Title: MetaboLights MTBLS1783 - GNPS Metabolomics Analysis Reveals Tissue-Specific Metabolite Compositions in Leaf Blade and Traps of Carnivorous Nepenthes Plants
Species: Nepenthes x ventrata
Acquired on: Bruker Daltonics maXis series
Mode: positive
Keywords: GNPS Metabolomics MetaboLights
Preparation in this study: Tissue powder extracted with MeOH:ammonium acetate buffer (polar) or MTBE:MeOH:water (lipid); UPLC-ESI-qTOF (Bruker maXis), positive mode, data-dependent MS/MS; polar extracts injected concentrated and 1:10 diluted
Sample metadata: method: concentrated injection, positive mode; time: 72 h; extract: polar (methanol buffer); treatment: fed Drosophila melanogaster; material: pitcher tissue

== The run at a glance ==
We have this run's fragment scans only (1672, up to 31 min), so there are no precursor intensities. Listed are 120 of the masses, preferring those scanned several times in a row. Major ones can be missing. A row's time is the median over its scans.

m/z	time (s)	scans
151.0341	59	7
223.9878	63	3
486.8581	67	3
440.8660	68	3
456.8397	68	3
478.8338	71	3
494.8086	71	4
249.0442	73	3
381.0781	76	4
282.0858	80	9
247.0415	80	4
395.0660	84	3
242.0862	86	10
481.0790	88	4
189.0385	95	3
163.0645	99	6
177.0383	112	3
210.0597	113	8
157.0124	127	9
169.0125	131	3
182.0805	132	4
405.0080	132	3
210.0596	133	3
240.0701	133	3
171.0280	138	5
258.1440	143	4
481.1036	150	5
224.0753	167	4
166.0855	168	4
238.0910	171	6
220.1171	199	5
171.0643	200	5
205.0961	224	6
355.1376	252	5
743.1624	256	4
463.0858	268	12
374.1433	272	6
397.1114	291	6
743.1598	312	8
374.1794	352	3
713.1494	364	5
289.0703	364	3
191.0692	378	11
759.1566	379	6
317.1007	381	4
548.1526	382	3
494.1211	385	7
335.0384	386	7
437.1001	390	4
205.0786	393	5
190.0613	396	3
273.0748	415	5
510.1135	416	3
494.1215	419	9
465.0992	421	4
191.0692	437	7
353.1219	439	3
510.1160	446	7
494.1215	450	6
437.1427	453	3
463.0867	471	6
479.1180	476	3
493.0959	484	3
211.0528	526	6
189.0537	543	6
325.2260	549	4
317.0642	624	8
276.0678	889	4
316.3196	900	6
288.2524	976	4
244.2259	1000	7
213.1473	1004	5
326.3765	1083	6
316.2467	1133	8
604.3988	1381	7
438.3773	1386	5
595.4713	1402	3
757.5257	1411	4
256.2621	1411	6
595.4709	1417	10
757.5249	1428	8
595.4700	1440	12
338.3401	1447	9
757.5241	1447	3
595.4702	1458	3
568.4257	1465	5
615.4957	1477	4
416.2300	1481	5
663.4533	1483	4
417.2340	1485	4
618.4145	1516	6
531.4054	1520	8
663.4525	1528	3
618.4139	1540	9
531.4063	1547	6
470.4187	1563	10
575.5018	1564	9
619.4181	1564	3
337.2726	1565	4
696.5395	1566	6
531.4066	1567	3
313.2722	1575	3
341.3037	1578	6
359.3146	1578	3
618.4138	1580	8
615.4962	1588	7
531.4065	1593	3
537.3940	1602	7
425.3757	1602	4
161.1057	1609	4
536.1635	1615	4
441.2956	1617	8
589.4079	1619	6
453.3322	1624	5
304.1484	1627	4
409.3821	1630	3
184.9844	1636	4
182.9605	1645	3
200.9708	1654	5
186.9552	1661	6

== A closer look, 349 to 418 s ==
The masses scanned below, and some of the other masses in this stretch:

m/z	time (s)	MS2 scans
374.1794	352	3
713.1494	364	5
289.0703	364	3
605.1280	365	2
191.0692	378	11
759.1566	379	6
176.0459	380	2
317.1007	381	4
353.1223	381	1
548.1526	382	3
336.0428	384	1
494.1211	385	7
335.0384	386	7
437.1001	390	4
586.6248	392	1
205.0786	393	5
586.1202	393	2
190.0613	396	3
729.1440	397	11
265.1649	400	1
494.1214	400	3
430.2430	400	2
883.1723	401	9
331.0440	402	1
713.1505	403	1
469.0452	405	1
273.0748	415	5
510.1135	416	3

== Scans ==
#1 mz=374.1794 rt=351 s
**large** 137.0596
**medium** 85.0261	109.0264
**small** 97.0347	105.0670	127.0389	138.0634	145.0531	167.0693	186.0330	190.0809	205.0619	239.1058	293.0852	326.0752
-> Tentative composition C17H28NO8+. This scan alone may not settle the call. Estimated probability 0.78.
Structure candidates for C17H24O8 [M+NH4]+, most likely first: Zingerone I(2)-glucopyranoside, COc1cc(CCC(C)=O)ccc1OC1OC(CO)C(O)C(O)C1O, p=10%; COc1cc(CCC(=O)CC2OC(CO)C(O)C(O)C2O)ccc1O, p=3%; not listed, p=87%
Assigned peaks: 239.1058: C16H15O2+; 167.0693: C9H11O3+; 137.0596: C8H9O2+; 127.0389: C6H7O3+

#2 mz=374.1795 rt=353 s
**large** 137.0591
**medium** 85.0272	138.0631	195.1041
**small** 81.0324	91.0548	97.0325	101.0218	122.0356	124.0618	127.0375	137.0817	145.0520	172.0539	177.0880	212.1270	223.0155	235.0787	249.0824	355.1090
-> [M+NH4]+ of C17H24O8; a weak lead is Zingerone I(2)-glucopyranoside, COc1cc(CCC(C)=O)ccc1OC1OC(CO)C(O)C(O)C1O or something close to it. Estimated probability 0.66. Class: Organooxygen compounds.
Assigned peaks: 195.1041: C14H13N+•; 137.0591: C8H9O2+; 85.0272: C4H5O2+

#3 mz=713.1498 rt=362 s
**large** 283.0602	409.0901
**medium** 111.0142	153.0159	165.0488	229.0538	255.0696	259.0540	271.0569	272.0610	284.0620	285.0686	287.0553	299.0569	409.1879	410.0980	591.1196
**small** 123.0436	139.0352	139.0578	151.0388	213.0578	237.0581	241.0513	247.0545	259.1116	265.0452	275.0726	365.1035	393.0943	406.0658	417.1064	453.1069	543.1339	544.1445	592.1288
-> Ion C37H29O15+, likely [M+H]+ of C37H28O15; structure open. Estimated probability 0.87.
Assigned peaks: 410.0980: C22H18O8+•; 409.0901: C22H17O8+; 393.0943: C22H17O7+; 287.0553: C15H11O6+; 283.0602: C16H11O5+; 259.1116: C19H15O+; 229.0538: C6H13O9+; 151.0388: C8H7O3+; 123.0436: C7H7O2+

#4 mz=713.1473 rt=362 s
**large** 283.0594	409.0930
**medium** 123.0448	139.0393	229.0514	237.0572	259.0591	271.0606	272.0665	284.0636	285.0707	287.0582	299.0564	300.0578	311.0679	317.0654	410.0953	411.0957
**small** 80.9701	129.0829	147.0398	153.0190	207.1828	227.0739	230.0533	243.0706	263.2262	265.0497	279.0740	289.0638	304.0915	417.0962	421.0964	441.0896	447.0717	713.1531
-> Ion C37H29O15+, likely [M+H]+ of C37H28O15; structure open. Estimated probability 0.86.
Assigned peaks: 713.1531: precursor; 447.0717: C24H15O9+; 417.0962: C24H17O7+; 409.0930: C22H17O8+; 317.0654: C16H13O7+; 311.0679: C21H11O3+; 283.0594: C16H11O5+; 271.0606: C15H11O5+; 265.0497: C16H9O4+; 259.0591: C14H11O5+; 139.0393: C7H7O3+

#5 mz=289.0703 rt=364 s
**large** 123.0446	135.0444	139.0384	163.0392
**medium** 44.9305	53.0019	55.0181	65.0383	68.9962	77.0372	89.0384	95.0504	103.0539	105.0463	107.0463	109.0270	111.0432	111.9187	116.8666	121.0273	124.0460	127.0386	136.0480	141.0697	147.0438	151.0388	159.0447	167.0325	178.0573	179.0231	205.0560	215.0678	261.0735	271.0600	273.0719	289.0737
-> Ion C15H13O6+, likely [M+H]+ of C15H12O6; structure open. Estimated probability 0.94.
Structure candidates for C15H12O6 [M+H]+, most likely first: O=C1Cc2c(O)cc(O)cc2OC1c1ccc(O)c(O)c1, p=13%; 2-(3,4-dihydroxyphenyl)-4H-chromene-4,5,7-triol, Oc1cc(O)c2c(c1)OC(c1ccc(O)c(O)c1)=CC2O, p=6%; 4-(5,7-dihydroxy-2H-chromen-3-yl)benzene-1,2,3-triol, Oc1cc(O)c2c(c1)OCC(c1ccc(O)c(O)c1O)=C2, p=3%; not listed, p=78%
Assigned peaks: 271.0600: C15H11O5+ loss of H2O; 261.0735: C14H13O5+ loss of CO; 167.0325: C8H7O4+; 163.0392: C9H7O3+; 151.0388: C8H7O3+; 147.0438: C9H7O2+; 141.0697: C11H9+; 139.0384: C7H7O3+; 135.0444: C8H7O2+; 127.0386: C6H7O3+; 123.0446: C7H7O2+; 121.0273: C7H5O2+; 111.0432: C6H7O2+; 103.0539: C8H7+; 89.0384: C7H5+; 68.9962: C3HO2+; 65.0383: C5H5+; 55.0181: C3H3O+; 53.0019: C3HO+

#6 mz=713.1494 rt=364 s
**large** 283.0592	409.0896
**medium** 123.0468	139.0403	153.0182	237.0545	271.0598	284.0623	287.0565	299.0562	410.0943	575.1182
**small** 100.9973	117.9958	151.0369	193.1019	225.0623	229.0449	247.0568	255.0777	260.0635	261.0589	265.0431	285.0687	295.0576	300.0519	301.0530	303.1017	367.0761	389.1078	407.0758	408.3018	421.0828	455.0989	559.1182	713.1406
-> Ion C37H29O15+, likely [M+H]+ of C37H28O15; structure open. Estimated probability 0.88.
Assigned peaks: 713.1406: precursor; 575.1182: C30H23O12+; 409.0896: C22H17O8+; 407.0758: C22H15O8+; 303.1017: C20H15O3+; 301.0530: C12H13O9+; 295.0576: C17H11O5+; 283.0592: C16H11O5+; 271.0598: C15H11O5+; 237.0545: C15H9O3+; 153.0182: C7H5O4+

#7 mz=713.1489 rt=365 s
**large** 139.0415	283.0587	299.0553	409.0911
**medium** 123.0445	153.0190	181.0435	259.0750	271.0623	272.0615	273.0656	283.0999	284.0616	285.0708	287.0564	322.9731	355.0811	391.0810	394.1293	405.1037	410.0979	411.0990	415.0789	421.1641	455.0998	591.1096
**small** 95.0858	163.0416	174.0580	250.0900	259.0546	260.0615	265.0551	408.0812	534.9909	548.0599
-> Ion C37H29O15+, likely [M+H]+ of C37H28O15; structure open. Estimated probability 0.86.
Assigned peaks: 591.1096: C30H23O13+; 415.0789: C24H15O7+; 410.0979: C22H18O8+•; 409.0911: C22H17O8+; 391.0810: C22H15O7+; 355.0811: C19H15O7+; 299.0553: C16H11O6+; 283.0587: C16H11O5+; 265.0551: C9H13O9+; 259.0750: C18H11O2+; 123.0445: C7H7O2+; 95.0858: C7H11+

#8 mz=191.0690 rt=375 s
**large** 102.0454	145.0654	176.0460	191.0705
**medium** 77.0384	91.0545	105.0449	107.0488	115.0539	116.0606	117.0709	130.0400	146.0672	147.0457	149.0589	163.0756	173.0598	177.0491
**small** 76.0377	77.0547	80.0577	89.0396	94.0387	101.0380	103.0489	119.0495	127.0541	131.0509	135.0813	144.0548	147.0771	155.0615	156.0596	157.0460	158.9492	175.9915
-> The ion is C11H11O3+. Estimated probability 1.00.
Assigned peaks: 191.0705: precursor; 176.0460: C10H8O3+•; 173.0598: C11H9O2+ loss of H2O; 163.0756: C10H11O2+ loss of CO; 149.0589: C9H9O2+ loss of C2H2O; 145.0654: C10H9O+ loss of CH2O2; 130.0400: C9H6O+•; 127.0541: C10H7+ loss of CH2O2 + H2O; 119.0495: C8H7O+ loss of C3H4O2; 115.0539: C9H7+ loss of C2H4O3; 107.0488: C7H7O+ loss of C4H4O2; 102.0454: C8H6+•; 101.0380: C8H5+ loss of C3H6O3; 91.0545: C7H7+; 77.0384: C6H5+

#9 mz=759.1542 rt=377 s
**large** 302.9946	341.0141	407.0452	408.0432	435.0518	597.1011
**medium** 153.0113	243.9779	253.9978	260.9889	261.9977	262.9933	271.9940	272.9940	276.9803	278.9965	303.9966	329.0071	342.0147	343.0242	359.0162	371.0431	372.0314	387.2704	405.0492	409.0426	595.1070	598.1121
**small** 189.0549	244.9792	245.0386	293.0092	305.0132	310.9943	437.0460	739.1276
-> Precursor loses C6H10O5 to 597.1011, C12H20O10 to 435.0518.

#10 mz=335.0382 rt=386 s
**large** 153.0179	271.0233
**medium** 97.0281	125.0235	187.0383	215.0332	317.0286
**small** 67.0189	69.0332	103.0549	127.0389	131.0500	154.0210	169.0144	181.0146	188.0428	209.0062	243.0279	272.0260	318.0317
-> Ion C15H11O9+, likely [M+H]+ of C15H10O9; structure open. Estimated probability 0.99.
Assigned peaks: 317.0286: C15H9O8+ loss of H2O; 243.0279: C13H7O5+ loss of C2H4O4; 215.0332: C12H7O4+; 187.0383: C11H7O3+; 153.0179: C7H5O4+; 125.0235: C6H5O3+; 97.0281: C5H5O2+

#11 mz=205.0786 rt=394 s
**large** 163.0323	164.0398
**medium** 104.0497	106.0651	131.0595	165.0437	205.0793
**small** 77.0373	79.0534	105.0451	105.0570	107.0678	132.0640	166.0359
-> Ion C11H13N2S+, likely [M+H]+ of C11H12N2S; structure open. Estimated probability 0.98.
Structure candidates for C11H12N2S [M+H]+, most likely first: 6-methyl-2-prop-2-enylsulfanyl-1H-benzimidazole, C=CCSc1nc2ccc(C)cc2[nH]1, p=38%; 4-methyl-2-prop-2-enylsulfanyl-1H-benzimidazole, C=CCSc1nc2c(C)cccc2[nH]1, p=4%; not listed, p=58%
Assigned peaks: 205.0793: precursor; 164.0398: C8H8N2S+•; 163.0323: C8H7N2S+ loss of C3H6; 131.0595: C8H7N2+ loss of C3H6S; 106.0651: C7H8N+ loss of C4H5NS; 104.0497: C7H6N+

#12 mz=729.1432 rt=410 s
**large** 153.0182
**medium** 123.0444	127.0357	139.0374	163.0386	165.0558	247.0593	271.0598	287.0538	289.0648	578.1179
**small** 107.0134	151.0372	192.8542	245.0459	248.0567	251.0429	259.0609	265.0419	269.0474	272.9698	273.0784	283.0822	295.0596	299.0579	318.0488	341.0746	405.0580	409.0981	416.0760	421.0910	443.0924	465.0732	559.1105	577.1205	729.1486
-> Ion C37H29O16+, likely [M+H]+ of C37H28O16; structure open. Estimated probability 0.75.
Assigned peaks: 729.1486: precursor; 578.1179: C33H22O10+•; 443.0924: C29H15O5+; 421.0910: C23H17O8+; 405.0580: C22H13O8+; 295.0596: C17H11O5+; 287.0538: C15H11O6+; 283.0822: C13H15O7+; 271.0598: C15H11O5+; 259.0609: C14H11O5+; 247.0593: C13H11O5+; 163.0386: C9H7O3+; 153.0182: C7H5O4+; 123.0444: C7H7O2+

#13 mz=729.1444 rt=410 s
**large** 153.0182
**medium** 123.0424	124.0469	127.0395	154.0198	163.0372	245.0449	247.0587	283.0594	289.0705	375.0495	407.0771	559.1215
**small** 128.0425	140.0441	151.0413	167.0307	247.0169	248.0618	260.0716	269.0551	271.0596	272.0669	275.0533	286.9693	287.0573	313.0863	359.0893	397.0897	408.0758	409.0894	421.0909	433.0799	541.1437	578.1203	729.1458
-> Ion C37H29O16+, likely [M+H]+ of C37H28O16; structure open. Estimated probability 0.76.
Assigned peaks: 729.1458: precursor; 559.1215: C30H23O11+; 421.0909: C23H17O8+; 409.0894: C22H17O8+; 407.0771: C22H15O8+; 397.0897: C21H17O8+; 375.0495: C21H11O7+; 359.0893: C22H15O5+; 313.0863: C21H13O3+; 289.0705: C15H13O6+; 283.0594: C16H11O5+; 275.0533: C14H11O6+; 271.0596: C15H11O5+; 247.0587: C13H11O5+; 245.0449: C13H9O5+; 153.0182: C7H5O4+; 127.0395: C6H7O3+

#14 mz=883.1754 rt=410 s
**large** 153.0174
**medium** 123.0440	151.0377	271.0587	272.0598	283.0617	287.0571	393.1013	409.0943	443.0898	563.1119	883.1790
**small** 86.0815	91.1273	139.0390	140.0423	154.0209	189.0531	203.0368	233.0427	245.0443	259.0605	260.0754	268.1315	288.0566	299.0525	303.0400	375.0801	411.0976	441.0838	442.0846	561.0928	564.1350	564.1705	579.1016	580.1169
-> By mass alone: 139.0390 C7H7O3+, 123.0440 C7H7O2+.

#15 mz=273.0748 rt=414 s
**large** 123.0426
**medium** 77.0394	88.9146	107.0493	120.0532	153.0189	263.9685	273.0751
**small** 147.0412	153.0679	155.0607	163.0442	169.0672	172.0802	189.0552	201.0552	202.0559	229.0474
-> The ion is C15H13O5+. This scan alone may not settle the call.

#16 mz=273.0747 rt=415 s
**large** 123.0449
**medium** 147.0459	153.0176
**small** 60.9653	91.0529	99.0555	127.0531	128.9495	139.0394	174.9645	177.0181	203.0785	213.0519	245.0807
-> The ion is C15H13O5+. This scan alone may not settle the call.

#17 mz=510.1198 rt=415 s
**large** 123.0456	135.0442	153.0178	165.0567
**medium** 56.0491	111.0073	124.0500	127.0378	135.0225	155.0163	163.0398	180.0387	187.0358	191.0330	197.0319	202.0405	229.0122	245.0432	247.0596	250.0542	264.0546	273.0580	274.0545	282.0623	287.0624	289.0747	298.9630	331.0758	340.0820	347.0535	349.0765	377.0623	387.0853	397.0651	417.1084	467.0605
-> Tentative composition C22H24NO13+. Estimated probability 0.57.
Assigned peaks: 397.0651: C16H15NO11+•; 377.0623: C21H13O7+; 349.0765: C13H17O11+; 347.0535: C20H11O6+; 340.0820: C18H14NO6+; 289.0747: C8H17O11+; 287.0624: C11H13NO8+•; 274.0545: C10H12NO8+; 273.0580: C11H13O8+; 264.0546: C5H14NO11+; 250.0542: C8H12NO8+; 247.0596: C13H11O5+; 245.0432: C13H9O5+; 197.0319: C8H7NO5+•; 191.0330: C10H7O4+; 165.0567: C12H7N+•; 153.0178: C7H5O4+; 135.0442: C8H7O2+; 127.0378: C6H7O3+; 111.0073: C5H3O3+

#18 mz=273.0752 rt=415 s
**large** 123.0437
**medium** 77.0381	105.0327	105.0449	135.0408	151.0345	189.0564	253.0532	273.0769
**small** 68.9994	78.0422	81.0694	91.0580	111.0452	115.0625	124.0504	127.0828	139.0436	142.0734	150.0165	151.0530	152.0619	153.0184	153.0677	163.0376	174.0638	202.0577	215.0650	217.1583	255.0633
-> Ion C15H13O5+, likely [M+H]+ of C15H12O5; structure open. This scan alone may not settle the call. Estimated probability 0.79.
Structure candidates, most likely first: Naringenin chalcone, O=C(C=Cc1ccc(O)cc1)c1c(O)cc(O)cc1O as [M+H]+, p=9%; epicatechin, Oc1cc(O)c2c(c1)OC(c1ccc(O)c(O)c1)C(O)C2 as [M+H-H2O]+, p=3%; not listed, p=88%
Assigned peaks: 273.0769: precursor; 255.0633: C15H11O4+ loss of H2O; 163.0376: C9H7O3+; 153.0184: C7H5O4+; 151.0530: C12H7+; 123.0437: C7H7O2+; 105.0327: C7H5O+; 77.0381: C6H5+

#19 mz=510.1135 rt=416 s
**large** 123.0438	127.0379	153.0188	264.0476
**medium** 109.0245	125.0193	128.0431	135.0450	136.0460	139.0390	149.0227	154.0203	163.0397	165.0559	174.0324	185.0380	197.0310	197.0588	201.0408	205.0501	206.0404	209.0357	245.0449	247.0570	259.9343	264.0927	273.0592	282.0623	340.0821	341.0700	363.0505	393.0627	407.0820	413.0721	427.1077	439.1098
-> By mass alone: 139.0390 C7H7O3+.

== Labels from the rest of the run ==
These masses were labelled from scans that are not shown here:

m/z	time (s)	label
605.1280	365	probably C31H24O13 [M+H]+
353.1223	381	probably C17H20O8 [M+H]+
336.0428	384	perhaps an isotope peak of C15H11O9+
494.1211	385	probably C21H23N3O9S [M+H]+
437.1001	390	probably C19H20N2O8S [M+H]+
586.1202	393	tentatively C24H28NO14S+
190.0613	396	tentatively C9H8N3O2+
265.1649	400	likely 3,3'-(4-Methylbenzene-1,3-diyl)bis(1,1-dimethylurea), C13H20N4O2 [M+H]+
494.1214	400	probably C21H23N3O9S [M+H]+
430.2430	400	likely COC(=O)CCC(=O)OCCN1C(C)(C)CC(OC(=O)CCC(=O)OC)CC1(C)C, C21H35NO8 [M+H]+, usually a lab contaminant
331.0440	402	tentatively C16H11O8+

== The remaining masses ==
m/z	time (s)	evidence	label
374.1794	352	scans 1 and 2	tentatively Zingerone I(2)-glucopyranoside or an isomer, C17H24O8 [M+NH4]+
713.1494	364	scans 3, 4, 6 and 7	probably C37H28O15 [M+H]+
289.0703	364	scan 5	probably C15H12O6 [M+H]+
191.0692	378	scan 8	C11H11O3+
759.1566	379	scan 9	not assigned
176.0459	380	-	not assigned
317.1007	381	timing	probably [M+H-2H2O]+ of the molecule that gives 353.1223 (C17H20O8)
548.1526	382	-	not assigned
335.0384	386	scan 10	probably C15H10O9 [M+H]+
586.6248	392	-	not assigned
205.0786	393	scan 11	probably C11H12N2S [M+H]+
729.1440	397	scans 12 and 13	probably C37H28O16 [M+H]+
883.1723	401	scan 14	not assigned
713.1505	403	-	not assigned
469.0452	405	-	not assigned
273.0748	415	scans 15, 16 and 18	probably C15H12O5 [M+H]+
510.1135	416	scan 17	tentatively C22H24NO13+

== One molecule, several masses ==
- At 381 s, 2 masses probably come from one molecule, C17H20O8: 353.1223 [M+H]+ and 317.1007 [M+H-2H2O]+.